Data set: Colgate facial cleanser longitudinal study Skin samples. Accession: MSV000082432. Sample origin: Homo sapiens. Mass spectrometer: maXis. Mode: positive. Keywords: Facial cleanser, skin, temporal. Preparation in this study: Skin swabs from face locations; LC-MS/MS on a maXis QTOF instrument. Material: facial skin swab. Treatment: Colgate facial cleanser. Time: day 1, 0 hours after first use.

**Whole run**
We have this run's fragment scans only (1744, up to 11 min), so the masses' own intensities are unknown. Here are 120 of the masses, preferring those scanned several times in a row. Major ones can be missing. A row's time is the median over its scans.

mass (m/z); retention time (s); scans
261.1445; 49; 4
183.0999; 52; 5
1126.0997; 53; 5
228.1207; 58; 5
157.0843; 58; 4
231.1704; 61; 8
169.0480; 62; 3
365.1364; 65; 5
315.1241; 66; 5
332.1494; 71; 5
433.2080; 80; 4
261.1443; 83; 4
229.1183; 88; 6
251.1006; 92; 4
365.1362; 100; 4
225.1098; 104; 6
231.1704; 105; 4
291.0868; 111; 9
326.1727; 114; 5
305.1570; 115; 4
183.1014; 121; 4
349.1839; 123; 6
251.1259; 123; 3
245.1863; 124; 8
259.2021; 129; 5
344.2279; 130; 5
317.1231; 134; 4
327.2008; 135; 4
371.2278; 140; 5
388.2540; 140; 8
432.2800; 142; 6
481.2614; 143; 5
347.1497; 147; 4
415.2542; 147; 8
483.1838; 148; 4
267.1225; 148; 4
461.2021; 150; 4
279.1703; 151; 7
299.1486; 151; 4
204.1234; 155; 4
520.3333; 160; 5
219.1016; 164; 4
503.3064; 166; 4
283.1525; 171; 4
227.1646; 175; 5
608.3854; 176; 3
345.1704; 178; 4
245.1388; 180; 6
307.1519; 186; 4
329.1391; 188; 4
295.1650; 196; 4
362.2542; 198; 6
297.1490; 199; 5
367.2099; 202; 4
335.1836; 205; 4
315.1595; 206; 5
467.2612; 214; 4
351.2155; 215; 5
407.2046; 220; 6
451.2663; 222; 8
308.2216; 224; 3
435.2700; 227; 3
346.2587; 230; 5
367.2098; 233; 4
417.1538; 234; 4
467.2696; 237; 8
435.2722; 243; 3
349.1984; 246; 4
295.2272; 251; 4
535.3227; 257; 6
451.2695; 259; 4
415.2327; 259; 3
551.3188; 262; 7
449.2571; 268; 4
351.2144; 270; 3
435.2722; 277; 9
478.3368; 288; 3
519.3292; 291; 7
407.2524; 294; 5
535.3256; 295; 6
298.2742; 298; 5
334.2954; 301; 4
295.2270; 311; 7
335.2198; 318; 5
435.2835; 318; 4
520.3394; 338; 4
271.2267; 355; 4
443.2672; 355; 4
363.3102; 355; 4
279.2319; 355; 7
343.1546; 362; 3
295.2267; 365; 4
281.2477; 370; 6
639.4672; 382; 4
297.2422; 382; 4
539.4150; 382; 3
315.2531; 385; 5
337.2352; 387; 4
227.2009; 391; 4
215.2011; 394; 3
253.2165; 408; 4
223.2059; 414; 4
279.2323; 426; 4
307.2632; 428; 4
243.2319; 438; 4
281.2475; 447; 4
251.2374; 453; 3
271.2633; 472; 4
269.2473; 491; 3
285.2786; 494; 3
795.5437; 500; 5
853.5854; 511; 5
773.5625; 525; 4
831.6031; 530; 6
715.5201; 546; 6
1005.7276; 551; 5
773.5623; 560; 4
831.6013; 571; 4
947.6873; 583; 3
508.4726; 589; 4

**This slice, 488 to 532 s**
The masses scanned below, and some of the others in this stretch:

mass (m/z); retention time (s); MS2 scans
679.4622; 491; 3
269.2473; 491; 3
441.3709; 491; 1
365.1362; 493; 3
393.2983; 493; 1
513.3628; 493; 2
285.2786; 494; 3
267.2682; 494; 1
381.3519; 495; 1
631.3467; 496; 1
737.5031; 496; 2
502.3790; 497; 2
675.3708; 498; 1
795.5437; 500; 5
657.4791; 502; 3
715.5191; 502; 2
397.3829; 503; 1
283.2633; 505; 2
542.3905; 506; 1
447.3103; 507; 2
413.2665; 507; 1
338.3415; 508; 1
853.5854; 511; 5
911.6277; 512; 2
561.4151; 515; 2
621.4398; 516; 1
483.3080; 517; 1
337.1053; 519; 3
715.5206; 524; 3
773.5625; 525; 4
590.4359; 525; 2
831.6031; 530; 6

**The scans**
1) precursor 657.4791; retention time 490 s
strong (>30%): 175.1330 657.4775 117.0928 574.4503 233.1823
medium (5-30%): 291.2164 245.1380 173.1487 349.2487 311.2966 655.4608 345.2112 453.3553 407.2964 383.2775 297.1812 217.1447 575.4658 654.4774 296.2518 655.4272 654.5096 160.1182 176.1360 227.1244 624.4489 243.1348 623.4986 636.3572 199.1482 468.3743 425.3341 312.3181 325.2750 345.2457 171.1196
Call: Ion formula probably C33H69O12+. The call may need more than this one scan. Much of the strong signal is not assigned to this ion.

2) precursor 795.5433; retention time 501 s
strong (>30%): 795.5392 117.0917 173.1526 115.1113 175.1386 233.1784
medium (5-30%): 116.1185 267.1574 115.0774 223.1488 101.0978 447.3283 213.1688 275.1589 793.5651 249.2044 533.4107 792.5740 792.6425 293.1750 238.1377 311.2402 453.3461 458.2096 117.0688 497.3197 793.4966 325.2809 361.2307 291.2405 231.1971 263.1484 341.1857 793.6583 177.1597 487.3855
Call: By mass alone: 117.0917 C6H13O2+, 116.1185 C5H14N3+.

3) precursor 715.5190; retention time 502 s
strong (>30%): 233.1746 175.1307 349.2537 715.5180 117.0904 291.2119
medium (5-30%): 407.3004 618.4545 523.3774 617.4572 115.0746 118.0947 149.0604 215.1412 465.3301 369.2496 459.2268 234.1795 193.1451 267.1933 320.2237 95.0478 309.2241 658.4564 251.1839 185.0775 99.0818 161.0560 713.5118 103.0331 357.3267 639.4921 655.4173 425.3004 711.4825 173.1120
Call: [M+H]+ of C36H74O13, probably PPG (12), CC(O)COC(C)COC(C)COC(C)COC(C)COC(C)COC(C)COC(C)COC(C)COC(C)COC(C)COC(C)CO. Confidence 0.83.
Possible structures for C36H74O13 [M+H]+ (probability): 0.83 PPG (12), CC(O)COC(C)COC(C)COC(C)COC(C)COC(C)COC(C)COC(C)COC(C)COC(C)COC(C)COC(C)CO | 0.17 something else
Annotated peaks: 115.0746 C6H11O2+ | 117.0904 C6H13O2+ | 149.0604 C9H9O2+ | 233.1746 C12H25O4+ | 291.2119 C22H27+ | 349.2537 C25H33O+ | 369.2496 C17H37O8+ | 407.3004 C21H43O7+

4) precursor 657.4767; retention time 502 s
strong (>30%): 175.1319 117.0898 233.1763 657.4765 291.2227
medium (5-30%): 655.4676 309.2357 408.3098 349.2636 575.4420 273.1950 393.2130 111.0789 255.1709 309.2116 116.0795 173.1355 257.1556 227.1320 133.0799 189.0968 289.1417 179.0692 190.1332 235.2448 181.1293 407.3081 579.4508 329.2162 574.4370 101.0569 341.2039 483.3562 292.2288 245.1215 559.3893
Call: Ion formula probably C33H69O12+. The call may need more than this one scan.

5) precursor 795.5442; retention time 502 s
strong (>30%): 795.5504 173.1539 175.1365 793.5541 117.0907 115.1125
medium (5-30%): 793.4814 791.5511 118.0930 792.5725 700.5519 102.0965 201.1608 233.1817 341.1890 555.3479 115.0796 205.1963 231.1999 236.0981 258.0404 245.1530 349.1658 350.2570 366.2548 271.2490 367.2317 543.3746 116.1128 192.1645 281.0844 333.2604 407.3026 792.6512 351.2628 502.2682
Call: By mass alone: 173.1539 C10H21O2+, 115.1125 C7H15O+.

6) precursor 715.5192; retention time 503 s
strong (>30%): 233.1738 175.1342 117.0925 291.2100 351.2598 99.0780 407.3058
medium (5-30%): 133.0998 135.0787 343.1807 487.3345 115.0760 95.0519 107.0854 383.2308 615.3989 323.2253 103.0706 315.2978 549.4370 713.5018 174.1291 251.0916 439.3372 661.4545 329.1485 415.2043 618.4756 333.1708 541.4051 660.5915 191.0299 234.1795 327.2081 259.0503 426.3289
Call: Ion formula probably C36H75O13+.

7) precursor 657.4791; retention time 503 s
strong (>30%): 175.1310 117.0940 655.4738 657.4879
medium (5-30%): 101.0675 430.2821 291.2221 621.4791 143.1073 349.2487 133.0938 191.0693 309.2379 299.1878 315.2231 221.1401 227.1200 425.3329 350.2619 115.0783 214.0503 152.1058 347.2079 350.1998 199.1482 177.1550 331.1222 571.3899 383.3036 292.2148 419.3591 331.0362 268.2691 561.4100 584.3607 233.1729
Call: Ion formula probably C33H69O12+. The call may need more than this one scan. Much of the strong signal is not assigned to this ion.

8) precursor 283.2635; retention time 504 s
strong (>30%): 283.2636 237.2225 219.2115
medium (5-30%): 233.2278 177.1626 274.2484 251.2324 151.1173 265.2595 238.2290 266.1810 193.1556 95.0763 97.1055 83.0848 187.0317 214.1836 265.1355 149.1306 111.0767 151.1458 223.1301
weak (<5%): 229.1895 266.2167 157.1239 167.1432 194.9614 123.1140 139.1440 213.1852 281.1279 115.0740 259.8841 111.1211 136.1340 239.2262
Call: A weak lead: FA 16:1 ethyl ester, C18H34O2, [M+H]+.

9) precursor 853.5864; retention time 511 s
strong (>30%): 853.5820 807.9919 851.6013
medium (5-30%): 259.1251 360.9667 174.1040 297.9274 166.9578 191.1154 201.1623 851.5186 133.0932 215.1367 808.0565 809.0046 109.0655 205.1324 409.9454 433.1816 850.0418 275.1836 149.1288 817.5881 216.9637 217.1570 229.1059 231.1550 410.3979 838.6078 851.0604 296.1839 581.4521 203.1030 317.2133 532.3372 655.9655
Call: By mass alone: 149.1288 C6H17N2O2+, 109.0655 C7H9O+.

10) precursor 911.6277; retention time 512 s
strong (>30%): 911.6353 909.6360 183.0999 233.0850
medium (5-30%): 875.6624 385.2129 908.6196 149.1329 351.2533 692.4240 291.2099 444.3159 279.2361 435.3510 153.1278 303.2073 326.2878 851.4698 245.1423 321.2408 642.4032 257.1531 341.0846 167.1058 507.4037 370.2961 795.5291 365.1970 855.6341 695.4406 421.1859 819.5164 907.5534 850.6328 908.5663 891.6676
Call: By mass alone: 153.1278 C10H17O+, 149.1329 C11H17+.

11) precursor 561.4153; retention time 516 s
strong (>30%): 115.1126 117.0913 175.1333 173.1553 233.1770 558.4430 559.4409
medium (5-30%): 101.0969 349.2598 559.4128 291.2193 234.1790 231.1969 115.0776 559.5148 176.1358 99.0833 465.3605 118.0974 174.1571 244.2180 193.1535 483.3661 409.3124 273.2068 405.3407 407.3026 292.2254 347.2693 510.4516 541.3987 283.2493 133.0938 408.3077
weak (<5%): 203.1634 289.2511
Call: By mass alone: 117.0913 C6H13O2+, 115.1126 C7H15O+, 101.0969 C6H13O+.

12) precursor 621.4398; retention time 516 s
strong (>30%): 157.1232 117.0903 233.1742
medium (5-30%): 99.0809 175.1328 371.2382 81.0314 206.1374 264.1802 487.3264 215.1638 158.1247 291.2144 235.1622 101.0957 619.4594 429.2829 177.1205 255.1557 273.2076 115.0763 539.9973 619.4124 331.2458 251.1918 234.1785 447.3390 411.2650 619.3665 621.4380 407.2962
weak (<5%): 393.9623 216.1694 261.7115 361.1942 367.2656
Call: By mass alone: 157.1232 C9H17O2+, 99.0809 C6H11O+.

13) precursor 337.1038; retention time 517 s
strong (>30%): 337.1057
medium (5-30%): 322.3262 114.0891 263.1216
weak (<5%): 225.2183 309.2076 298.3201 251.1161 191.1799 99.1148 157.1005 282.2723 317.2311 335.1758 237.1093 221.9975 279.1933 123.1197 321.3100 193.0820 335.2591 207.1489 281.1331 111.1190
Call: Ion formula probably C18H18NaO5+. A better scan would help confirm this.

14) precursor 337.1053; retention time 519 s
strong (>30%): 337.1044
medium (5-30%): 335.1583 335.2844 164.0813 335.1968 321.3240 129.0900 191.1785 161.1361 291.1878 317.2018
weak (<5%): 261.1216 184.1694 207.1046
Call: Ion formula probably C18H18NaO5+. A better scan would help confirm this.

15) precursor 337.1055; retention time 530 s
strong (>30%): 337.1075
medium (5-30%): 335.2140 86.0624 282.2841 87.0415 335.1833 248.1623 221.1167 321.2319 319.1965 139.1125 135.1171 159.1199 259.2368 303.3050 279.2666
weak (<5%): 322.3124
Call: By mass alone: 139.1125 C9H15O+, 135.1171 C10H15+.

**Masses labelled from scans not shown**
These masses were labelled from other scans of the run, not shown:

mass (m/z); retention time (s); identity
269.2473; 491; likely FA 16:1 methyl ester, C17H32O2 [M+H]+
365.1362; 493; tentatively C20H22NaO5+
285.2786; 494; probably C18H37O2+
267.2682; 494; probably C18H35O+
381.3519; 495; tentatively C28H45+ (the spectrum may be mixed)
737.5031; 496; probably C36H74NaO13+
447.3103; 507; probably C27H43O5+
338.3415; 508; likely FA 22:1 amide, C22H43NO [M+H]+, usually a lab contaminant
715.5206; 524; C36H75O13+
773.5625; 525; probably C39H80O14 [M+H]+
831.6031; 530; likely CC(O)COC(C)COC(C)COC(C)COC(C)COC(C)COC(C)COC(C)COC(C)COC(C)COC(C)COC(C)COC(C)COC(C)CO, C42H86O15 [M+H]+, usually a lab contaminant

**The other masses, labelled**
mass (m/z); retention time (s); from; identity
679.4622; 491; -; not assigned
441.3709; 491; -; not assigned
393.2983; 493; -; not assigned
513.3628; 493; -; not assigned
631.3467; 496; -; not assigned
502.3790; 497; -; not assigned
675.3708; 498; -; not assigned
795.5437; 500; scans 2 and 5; not assigned
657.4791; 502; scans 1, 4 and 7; tentatively C33H69O12+ (the spectrum may be mixed)
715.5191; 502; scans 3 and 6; likely PPG (12), C36H74O13 [M+H]+, usually a lab contaminant
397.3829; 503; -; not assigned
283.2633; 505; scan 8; tentatively FA 16:1 ethyl ester, C18H34O2 [M+H]+
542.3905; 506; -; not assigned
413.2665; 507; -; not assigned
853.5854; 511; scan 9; not assigned
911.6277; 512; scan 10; not assigned
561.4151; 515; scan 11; not assigned
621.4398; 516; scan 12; not assigned
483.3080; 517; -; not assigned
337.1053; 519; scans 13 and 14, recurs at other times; tentatively C18H18NaO5+ (perhaps background, or a peak's tail)
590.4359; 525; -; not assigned